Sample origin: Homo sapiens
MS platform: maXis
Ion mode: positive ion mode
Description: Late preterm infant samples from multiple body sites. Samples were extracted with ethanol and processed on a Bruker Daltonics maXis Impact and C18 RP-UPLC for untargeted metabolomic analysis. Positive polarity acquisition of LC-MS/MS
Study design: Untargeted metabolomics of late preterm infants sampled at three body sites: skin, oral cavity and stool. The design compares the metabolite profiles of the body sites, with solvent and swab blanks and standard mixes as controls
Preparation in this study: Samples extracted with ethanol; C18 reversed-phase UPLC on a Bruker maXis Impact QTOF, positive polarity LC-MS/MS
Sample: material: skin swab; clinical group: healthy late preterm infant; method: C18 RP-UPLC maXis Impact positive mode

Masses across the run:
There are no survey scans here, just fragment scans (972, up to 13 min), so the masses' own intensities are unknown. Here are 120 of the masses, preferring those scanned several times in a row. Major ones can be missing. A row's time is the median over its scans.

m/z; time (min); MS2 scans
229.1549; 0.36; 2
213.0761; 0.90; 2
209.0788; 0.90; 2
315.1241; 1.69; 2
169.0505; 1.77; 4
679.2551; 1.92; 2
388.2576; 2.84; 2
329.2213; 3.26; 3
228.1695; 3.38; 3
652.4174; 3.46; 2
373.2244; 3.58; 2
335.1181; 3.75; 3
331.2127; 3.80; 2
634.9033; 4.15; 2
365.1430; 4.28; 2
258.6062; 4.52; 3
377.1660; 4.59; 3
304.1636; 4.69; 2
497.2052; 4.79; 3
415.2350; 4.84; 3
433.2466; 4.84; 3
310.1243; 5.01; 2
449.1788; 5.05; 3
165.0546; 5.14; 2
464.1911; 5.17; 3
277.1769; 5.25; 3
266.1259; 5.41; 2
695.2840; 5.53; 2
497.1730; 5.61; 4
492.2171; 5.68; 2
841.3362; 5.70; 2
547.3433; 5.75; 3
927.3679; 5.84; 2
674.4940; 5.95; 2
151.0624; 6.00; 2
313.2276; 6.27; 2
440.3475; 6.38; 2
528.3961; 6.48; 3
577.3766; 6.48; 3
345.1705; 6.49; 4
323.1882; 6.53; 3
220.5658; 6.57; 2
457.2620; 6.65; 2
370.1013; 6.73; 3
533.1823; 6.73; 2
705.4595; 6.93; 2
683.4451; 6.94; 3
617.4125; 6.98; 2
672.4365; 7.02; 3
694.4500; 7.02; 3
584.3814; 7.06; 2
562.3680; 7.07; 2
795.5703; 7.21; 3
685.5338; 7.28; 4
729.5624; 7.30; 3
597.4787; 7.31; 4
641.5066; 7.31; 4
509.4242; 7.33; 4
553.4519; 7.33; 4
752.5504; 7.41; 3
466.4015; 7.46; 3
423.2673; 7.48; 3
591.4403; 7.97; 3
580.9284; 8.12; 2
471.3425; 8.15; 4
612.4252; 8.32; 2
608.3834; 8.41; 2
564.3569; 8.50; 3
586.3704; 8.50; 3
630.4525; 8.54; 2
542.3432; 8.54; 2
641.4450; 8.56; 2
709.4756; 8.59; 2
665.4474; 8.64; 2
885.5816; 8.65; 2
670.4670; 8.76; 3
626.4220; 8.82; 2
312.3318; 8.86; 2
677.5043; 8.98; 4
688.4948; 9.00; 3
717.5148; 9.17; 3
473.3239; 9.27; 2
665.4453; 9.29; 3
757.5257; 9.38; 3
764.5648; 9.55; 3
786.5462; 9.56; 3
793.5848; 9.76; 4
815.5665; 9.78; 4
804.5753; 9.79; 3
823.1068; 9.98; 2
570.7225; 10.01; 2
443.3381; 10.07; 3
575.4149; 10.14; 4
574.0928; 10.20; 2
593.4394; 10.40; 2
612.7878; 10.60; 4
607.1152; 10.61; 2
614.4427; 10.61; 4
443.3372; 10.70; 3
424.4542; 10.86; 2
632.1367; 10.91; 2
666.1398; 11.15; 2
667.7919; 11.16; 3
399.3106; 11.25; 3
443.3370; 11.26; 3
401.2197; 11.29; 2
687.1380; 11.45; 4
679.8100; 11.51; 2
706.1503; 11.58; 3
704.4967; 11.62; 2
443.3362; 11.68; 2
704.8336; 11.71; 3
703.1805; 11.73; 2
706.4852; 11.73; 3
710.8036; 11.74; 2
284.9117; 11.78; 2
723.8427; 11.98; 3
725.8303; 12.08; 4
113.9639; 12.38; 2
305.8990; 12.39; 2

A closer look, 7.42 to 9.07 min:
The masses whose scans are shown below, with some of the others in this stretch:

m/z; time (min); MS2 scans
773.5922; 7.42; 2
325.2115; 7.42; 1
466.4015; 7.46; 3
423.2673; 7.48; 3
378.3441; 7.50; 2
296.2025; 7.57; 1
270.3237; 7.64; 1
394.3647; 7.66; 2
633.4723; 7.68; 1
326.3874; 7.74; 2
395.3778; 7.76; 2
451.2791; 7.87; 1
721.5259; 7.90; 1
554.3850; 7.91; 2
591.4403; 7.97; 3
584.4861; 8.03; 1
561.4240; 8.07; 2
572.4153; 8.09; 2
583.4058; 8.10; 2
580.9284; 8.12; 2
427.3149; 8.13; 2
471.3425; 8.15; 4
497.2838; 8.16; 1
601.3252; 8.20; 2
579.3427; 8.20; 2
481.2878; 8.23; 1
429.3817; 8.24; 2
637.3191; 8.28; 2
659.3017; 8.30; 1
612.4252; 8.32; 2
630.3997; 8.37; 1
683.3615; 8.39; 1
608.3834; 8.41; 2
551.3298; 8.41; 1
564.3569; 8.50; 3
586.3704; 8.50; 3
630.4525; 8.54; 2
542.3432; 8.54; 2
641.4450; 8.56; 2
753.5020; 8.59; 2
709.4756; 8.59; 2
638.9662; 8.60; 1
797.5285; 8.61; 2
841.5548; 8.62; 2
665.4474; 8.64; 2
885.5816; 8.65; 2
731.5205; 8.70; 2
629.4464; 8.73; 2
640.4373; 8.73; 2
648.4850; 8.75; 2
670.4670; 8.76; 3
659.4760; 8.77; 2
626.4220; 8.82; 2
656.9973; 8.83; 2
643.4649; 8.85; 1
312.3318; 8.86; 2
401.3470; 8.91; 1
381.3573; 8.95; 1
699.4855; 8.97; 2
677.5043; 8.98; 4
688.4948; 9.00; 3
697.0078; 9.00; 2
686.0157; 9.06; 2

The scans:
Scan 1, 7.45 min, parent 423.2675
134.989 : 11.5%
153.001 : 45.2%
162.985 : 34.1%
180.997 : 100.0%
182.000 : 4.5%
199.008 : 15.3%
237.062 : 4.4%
Ranked ion formulas (unconfirmed): C23H39N2O3S+, score 0.22.

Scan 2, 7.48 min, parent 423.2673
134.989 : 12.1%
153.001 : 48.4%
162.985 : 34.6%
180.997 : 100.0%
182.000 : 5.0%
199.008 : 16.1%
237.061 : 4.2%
Ranked ion formulas (unconfirmed): C23H39N2O3S+, score 0.15.

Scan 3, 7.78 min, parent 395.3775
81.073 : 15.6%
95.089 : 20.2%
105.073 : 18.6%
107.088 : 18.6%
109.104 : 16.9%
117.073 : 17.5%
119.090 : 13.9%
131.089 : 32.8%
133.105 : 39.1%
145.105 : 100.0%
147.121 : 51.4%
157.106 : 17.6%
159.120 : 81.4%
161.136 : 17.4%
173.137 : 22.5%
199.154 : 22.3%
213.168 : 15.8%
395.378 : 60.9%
Low-mass fragments fit 107.088 C8H11+.

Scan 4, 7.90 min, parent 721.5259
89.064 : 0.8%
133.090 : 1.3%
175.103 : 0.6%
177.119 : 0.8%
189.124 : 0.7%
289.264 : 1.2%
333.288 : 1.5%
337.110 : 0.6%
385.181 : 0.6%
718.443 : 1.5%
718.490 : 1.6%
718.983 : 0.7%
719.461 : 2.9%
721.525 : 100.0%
Ion formula probably C40H74NaO9+. This ion alone may not settle the call.

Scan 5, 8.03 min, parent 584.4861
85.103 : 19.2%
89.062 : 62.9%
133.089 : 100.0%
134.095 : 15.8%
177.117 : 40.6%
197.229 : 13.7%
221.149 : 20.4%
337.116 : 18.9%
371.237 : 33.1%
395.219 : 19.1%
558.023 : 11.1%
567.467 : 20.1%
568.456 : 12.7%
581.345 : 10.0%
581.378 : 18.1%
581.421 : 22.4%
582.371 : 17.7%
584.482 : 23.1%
Precursor loses NH3 to 567.467. Low-mass fragments fit 89.062 C4H9O2+, 85.103 C6H13+.

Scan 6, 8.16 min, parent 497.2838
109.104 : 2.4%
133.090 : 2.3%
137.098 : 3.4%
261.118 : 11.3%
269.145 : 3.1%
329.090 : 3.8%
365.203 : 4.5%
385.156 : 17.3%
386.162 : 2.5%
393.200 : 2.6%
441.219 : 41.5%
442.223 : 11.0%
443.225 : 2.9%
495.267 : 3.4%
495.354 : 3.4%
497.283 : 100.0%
[M+Na]+ of C28H43O4P; best candidate, uncertain: bis(2,4-ditert-butylphenyl) hydrogen phosphate, CC(C)(C)c1ccc(OP(=O)(O)Oc2ccc(C(C)(C)C)cc2C(C)(C)C)c(C(C)(C)C)c1. Likely class: Organic phosphoric acids and derivatives. This ion alone may not settle the call.
Fragment ions:
- 137.098 C9H13O+
- 329.090 C16H19NaO4P+
- 385.156 C20H27NaO4P+
- 441.219 C24H35NaO4P+ (loss of C4H8)
- 497.283 C28H43NaO4P+ precursor

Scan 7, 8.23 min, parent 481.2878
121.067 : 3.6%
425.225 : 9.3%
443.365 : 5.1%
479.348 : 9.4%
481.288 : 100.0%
Ion formula probably C32H37N2O2+. A better scan would help confirm this.

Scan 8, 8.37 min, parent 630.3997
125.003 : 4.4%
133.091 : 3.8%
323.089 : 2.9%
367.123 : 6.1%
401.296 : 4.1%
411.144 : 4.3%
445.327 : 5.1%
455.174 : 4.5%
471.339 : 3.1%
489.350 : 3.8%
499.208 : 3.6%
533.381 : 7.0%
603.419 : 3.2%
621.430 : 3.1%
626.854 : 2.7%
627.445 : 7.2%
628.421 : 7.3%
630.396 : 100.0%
No annotation.

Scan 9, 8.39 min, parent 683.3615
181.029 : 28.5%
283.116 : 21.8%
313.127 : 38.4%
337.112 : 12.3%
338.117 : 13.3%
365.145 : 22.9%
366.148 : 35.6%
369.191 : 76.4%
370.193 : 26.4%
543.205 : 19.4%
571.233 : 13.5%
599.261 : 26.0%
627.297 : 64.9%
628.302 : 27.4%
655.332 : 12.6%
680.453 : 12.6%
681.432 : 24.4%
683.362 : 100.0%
Precursor loses C2H4 to 655.332, C4H8 to 627.297.

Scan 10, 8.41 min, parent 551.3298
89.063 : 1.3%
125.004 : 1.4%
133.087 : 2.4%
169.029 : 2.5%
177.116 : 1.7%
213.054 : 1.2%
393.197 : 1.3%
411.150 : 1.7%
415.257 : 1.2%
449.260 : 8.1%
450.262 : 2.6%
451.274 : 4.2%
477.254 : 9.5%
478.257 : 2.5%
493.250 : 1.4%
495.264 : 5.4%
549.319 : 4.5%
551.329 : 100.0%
Ion formula probably C33H44FN2O4+. A better scan would help confirm this.
Chance of each structure for C33H43FN2O4 [M+H]+:
- Cc1nc2c(cc(C3CCC(C)(C)CC3)n2C)c(-c2cc(F)c3c(c2C)CCCO3)c1C(OC(C)(C)C)C(=O)O (0.27)
- none of these (0.73)
Fragment ions:
- 213.054 C13H9O3+
- 477.254 C29H34FN2O3+ (loss of C4H10O)
- 493.250 C29H34FN2O4+ (loss of C4H10)
- 495.264 C29H36FN2O4+ (loss of C4H8)
- 551.329 C33H44FN2O4+ precursor

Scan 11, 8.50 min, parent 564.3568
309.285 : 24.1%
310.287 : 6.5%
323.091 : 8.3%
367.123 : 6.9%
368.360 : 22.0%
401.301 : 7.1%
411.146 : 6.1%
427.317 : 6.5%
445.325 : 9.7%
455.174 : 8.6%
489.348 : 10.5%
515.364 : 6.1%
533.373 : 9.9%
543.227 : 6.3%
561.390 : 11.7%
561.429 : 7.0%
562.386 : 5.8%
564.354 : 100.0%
No confident match or formula.

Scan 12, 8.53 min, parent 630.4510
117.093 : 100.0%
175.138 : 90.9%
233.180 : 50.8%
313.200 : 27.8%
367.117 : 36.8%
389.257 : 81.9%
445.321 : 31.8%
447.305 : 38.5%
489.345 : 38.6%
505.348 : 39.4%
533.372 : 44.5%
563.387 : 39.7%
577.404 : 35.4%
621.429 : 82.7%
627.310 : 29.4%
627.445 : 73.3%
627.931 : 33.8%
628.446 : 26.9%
Ion formula probably C32H65NNaO9+. This ion alone may not settle the call.
Fragment ions:
- 117.093 C6H13O2+

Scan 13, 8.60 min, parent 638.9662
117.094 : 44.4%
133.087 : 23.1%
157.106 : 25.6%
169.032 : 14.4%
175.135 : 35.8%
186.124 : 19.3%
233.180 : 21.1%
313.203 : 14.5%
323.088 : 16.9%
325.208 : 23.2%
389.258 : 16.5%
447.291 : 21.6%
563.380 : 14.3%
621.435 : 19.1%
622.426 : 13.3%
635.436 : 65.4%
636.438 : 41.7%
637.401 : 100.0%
Low-mass fragments fit 117.094 C6H13O2+.

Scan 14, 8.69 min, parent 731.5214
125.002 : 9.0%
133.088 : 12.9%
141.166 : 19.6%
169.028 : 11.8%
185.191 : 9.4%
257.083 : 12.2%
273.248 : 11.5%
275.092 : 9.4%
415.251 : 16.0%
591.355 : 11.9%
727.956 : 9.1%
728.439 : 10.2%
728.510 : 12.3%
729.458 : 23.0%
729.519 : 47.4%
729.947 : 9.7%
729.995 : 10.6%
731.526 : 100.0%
Low-mass fragments fit 141.166 C10H21+.

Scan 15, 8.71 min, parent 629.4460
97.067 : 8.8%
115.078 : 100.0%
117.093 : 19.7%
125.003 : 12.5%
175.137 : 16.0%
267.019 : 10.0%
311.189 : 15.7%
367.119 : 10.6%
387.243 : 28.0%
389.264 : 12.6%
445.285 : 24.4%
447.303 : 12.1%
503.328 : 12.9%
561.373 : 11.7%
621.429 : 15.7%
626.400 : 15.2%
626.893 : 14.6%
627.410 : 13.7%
Ion formula probably C36H62NaO7+. A better scan would help confirm this.

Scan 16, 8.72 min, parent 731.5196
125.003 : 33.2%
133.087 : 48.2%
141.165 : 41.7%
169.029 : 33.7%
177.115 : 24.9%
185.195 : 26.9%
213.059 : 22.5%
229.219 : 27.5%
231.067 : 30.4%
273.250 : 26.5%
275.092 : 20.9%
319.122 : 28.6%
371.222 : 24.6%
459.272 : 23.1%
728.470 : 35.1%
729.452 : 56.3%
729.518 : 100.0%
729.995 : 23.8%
Low-mass fragments fit 141.165 C10H21+.

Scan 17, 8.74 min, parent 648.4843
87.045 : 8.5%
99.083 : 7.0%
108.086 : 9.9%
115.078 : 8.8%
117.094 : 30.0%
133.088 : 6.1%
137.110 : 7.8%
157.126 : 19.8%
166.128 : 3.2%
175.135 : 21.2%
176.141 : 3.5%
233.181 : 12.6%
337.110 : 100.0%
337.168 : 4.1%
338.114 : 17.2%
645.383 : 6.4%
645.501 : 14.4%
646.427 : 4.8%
Low-mass fragments fit 137.110 C8H13N2+, 117.094 C6H13O2+, 115.078 C6H11O2+, 87.045 C4H7O2+.

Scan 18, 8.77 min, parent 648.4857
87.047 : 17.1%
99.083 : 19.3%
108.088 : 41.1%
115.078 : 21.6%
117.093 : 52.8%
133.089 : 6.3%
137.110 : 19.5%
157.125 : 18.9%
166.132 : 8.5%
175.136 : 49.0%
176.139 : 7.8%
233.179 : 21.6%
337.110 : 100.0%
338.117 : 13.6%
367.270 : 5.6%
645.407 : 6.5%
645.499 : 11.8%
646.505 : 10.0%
Low-mass fragments fit 157.125 C9H17O2+, 137.110 C8H13N2+, 117.093 C6H13O2+, 99.083 C6H11O+.

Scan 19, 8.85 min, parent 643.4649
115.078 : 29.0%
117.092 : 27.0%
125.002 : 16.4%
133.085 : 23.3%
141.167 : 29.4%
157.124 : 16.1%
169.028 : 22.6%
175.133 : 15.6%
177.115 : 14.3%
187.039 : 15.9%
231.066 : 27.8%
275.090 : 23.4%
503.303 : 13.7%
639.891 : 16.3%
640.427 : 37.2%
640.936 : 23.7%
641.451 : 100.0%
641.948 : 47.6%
Low-mass fragments fit 115.078 C6H11O2+.

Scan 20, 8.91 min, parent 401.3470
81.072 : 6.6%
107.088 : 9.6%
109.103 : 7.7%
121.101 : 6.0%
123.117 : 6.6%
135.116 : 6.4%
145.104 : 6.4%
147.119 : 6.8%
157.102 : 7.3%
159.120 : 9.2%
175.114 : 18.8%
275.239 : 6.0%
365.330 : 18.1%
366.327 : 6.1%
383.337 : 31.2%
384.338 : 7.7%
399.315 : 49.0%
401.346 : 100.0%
Ion formula probably C27H45O2+. A better scan would help confirm this.
Fragment ions:
- 81.072 C6H9+
- 107.088 C8H11+
- 109.103 C8H13+
- 121.101 C9H13+
- 123.117 C9H15+
- 135.116 C10H15+
- 145.104 C11H13+
- 147.119 C11H15+
- 157.102 C12H13+
- 175.114 C12H15O+
- 275.239 C19H31O+
- 383.337 C27H43O+ (loss of H2O)
- 401.346 C27H45O2+ precursor

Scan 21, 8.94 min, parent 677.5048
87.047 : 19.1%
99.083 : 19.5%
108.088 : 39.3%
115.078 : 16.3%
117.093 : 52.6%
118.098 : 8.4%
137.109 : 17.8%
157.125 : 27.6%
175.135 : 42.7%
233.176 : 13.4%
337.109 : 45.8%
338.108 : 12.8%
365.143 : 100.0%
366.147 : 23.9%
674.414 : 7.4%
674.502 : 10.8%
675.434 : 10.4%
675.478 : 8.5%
Ion formula probably C37H70N2NaO7+. A better scan would help confirm this.

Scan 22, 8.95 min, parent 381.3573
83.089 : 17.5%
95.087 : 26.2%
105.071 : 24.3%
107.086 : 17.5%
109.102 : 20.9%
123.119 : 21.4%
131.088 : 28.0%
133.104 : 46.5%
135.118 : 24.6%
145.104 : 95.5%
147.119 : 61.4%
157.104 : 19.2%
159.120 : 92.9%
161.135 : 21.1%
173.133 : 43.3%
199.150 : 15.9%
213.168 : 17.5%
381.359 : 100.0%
C28H45+; most likely C28H48O2 as [M+H-2H2O]+. No structure assigned.
Fragment ions:
- 95.087 C7H11+
- 105.071 C8H9+
- 107.086 C8H11+
- 109.102 C8H13+
- 123.119 C9H15+
- 131.088 C10H11+
- 133.104 C10H13+
- 135.118 C10H15+
- 145.104 C11H13+
- 147.119 C11H15+
- 157.104 C12H13+
- 159.120 C12H15+
- 161.135 C12H17+
- 173.133 C13H17+
- 199.150 C15H19+
- 213.168 C16H21+
- 381.359 C28H45+ precursor

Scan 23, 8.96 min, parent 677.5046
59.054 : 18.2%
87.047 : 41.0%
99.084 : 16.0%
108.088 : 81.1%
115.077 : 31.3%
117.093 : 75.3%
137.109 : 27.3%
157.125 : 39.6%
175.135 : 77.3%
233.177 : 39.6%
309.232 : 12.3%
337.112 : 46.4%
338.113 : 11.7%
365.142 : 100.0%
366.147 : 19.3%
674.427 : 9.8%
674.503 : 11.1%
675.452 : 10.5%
Ion formula probably C37H70N2NaO7+. A better scan would help confirm this.

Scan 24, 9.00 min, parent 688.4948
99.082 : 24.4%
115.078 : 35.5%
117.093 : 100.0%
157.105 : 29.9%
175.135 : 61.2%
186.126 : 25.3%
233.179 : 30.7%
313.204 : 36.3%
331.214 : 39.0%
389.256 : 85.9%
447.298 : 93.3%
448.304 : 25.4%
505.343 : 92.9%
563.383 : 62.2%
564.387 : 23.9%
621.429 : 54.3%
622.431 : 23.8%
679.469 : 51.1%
Low-mass fragments fit 115.078 C6H11O2+.

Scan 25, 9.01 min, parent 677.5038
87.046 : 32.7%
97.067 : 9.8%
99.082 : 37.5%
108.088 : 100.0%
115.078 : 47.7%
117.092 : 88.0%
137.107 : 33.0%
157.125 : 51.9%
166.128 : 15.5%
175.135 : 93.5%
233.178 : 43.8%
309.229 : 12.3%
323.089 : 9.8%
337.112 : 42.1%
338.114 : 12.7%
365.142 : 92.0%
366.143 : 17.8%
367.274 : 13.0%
Ion formula probably C37H70N2NaO7+. A better scan would help confirm this.
Chance of each structure for C37H70N2O7 [M+Na]+:
- CC(C)CCCCCCCCCCCC(=O)OC(CCCCCCCCCCCC(C)C)CC(=O)NCC(=O)NC(CO)C(=O)O (0.36)
- none of these (0.64)
Fragment ions:
- 87.046 C4H7O2+
- 97.067 C6H9O+
- 99.082 C6H11O+
- 115.078 C6H11O2+
- 117.092 C6H13O2+
- 157.125 C9H17O2+
- 175.135 C9H19O3+
- 233.178 C12H25O4+

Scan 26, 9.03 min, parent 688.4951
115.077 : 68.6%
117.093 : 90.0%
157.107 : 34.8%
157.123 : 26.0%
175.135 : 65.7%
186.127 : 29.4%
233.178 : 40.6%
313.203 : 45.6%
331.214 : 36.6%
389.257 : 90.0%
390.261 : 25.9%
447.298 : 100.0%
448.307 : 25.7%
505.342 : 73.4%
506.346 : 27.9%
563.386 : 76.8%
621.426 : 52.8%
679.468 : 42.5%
Ion formula probably C37H70NO10+. This ion alone may not settle the call.
Fragment ions:
- 115.077 C6H11O2+
- 117.093 C6H13O2+
- 157.123 C9H17O2+
- 175.135 C9H19O3+
- 233.178 C12H25O4+
- 313.203 C17H29O5+
- 331.214 C17H31O6+
- 389.257 C20H37O7+
- 447.298 C23H43O8+
- 505.342 C26H49O9+
- 563.386 C29H55O10+

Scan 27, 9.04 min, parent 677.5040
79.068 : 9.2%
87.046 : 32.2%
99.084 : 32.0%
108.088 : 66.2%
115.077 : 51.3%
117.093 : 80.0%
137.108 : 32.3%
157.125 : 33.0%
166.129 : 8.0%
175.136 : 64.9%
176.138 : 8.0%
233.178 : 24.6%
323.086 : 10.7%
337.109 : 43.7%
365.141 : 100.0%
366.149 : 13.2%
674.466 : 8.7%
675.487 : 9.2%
Ion formula probably C37H70N2NaO7+. A better scan would help confirm this.
Chance of each structure for C37H70N2O7 [M+Na]+:
- CC(C)CCCCCCCCCCCC(=O)OC(CCCCCCCCCCCC(C)C)CC(=O)NCC(=O)NC(CO)C(=O)O (0.36)
- none of these (0.64)
Fragment ions:
- 87.046 C4H7O2+
- 115.077 C6H11O2+
- 117.093 C6H13O2+
- 137.108 C8H13N2+
- 157.125 C9H17O2+
- 233.178 C12H25O4+

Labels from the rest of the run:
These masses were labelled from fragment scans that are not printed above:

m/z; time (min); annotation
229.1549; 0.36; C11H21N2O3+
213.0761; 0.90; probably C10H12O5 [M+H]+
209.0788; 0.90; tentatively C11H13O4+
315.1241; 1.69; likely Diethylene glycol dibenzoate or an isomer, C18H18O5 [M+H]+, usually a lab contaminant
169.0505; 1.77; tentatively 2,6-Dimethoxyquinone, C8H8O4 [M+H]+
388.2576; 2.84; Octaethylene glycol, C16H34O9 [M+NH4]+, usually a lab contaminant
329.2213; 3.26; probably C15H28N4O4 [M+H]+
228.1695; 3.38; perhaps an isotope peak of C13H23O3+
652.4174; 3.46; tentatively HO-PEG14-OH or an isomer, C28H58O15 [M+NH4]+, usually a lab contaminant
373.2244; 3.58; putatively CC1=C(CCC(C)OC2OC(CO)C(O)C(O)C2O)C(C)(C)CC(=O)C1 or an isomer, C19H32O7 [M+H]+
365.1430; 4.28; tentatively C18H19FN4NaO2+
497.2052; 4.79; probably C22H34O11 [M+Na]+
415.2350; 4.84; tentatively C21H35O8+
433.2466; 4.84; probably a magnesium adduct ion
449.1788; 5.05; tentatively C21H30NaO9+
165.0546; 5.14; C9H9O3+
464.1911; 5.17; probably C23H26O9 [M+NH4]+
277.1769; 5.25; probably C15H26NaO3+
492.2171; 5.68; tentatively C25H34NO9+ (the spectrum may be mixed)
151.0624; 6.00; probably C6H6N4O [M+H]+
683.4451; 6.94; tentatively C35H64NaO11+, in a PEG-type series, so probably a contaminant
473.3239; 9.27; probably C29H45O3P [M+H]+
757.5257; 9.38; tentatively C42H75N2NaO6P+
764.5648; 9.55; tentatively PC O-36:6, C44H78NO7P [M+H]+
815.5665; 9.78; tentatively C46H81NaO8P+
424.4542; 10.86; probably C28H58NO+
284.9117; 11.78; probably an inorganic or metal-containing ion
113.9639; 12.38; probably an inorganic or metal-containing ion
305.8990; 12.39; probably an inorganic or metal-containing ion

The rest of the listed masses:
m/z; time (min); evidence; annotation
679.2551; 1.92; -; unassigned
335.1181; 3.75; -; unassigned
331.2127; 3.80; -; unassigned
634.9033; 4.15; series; probably a PEG-type polymer or detergent, in a series 44.026 Da apart in neutral mass
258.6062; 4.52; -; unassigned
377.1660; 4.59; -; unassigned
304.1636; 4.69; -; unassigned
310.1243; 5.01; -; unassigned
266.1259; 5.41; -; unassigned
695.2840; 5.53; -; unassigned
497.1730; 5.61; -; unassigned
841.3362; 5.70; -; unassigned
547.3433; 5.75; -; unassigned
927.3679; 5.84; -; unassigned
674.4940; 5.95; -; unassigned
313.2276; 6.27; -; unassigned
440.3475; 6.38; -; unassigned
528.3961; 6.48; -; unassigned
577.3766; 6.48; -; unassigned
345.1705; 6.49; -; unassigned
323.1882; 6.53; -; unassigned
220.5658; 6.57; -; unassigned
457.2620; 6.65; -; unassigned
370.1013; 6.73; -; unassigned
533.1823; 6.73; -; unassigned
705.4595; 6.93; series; probably a PEG-type polymer or detergent, in a series 44.026 Da apart in neutral mass
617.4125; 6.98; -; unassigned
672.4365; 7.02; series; probably a PEG-type polymer or detergent, in a series 44.026 Da apart in neutral mass
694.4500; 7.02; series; probably a PEG-type polymer or detergent, in a series 44.026 Da apart in neutral mass
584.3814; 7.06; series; probably a PEG-type polymer or detergent, in a series 44.026 Da apart in neutral mass
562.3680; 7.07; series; probably a PEG-type polymer or detergent, in a series 44.026 Da apart in neutral mass
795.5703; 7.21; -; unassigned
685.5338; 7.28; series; probably a PEG-type polymer or detergent, in a series 44.026 Da apart in neutral mass
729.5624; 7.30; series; probably a PEG-type polymer or detergent, in a series 44.026 Da apart in neutral mass
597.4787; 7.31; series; probably a PEG-type polymer or detergent, in a series 44.026 Da apart in neutral mass
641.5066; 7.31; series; probably a PEG-type polymer or detergent, in a series 44.026 Da apart in neutral mass
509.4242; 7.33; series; probably a PEG-type polymer or detergent, in a series 44.026 Da apart in neutral mass
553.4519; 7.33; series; probably a PEG-type polymer or detergent, in a series 44.026 Da apart in neutral mass
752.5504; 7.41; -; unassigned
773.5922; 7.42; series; probably a PEG-type polymer or detergent, in a series 44.026 Da apart in neutral mass
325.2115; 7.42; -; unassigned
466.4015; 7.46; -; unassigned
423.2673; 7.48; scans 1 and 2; unassigned
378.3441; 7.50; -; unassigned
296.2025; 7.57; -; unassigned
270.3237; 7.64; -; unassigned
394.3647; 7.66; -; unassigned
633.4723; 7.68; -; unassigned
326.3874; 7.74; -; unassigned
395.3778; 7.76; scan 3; unassigned
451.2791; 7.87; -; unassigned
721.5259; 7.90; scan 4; tentatively C40H74NaO9+
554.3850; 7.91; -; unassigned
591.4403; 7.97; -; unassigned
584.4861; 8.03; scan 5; unassigned
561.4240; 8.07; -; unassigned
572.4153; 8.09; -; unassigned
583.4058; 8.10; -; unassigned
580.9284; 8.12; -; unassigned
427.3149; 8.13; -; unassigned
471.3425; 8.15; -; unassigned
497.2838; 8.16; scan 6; tentatively bis(2,4-ditert-butylphenyl) hydrogen phosphate, C28H43O4P [M+Na]+, usually a lab contaminant
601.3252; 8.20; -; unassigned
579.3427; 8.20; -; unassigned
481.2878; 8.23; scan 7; tentatively C32H37N2O2+
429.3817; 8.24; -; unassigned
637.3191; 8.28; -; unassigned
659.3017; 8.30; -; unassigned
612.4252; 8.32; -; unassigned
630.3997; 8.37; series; probably a PEG-type polymer or detergent, in a series 44.026 Da apart in neutral mass
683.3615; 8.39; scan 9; unassigned
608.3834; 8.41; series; probably a PEG-type polymer or detergent, in a series 44.026 Da apart in neutral mass
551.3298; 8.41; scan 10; tentatively C33H44FN2O4+
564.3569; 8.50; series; probably a PEG-type polymer or detergent, in a series 44.026 Da apart in neutral mass
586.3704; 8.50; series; probably a PEG-type polymer or detergent, in a series 44.026 Da apart in neutral mass
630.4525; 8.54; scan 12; tentatively C32H65NNaO9+
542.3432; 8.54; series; probably a PEG-type polymer or detergent, in a series 44.026 Da apart in neutral mass
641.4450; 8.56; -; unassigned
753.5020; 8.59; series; probably a PEG-type polymer or detergent, in a series 44.026 Da apart in neutral mass
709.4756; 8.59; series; probably a PEG-type polymer or detergent, in a series 44.026 Da apart in neutral mass
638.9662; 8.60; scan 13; unassigned
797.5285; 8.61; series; probably a PEG-type polymer or detergent, in a series 44.026 Da apart in neutral mass
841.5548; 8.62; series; probably a PEG-type polymer or detergent, in a series 44.026 Da apart in neutral mass
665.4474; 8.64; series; probably a PEG-type polymer or detergent, in a series 44.026 Da apart in neutral mass
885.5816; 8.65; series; probably a PEG-type polymer or detergent, in a series 44.026 Da apart in neutral mass
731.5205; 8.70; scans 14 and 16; unassigned
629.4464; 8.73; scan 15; tentatively C36H62NaO7+
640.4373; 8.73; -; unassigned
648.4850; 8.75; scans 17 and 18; unassigned
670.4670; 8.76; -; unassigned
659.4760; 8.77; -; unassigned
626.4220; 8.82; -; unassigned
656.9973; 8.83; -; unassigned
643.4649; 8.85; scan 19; unassigned
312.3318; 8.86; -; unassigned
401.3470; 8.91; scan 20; tentatively C27H45O2+
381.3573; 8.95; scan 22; probably C28H48O2 [M+H-2H2O]+
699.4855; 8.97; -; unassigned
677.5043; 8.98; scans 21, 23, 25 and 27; tentatively C37H70N2NaO7+
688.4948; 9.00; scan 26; tentatively C37H70NO10+
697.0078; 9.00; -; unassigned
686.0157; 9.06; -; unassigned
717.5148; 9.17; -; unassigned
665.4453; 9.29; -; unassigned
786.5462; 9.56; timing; probably [M+Na]+ of the molecule that gives 764.5648 (tentatively PC O-36:6)
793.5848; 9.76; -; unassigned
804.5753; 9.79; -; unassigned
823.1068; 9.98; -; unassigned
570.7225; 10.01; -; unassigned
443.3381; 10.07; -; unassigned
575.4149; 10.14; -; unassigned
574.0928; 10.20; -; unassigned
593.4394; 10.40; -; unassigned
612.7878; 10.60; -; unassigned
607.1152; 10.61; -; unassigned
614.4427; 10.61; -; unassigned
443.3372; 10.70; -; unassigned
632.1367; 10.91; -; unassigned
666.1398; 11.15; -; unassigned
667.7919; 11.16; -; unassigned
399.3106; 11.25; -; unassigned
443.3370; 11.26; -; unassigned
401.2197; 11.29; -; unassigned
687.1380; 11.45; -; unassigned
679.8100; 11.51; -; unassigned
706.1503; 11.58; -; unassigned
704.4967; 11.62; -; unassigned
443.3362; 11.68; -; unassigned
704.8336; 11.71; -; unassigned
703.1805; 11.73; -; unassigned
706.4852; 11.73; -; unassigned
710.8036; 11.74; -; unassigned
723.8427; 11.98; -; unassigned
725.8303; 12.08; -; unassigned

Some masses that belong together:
- At 9.55 min, 2 masses probably come from one molecule, tentatively PC O-36:6 (C44H78NO7P): 764.5648 [M+H]+ and 786.5462 [M+Na]+.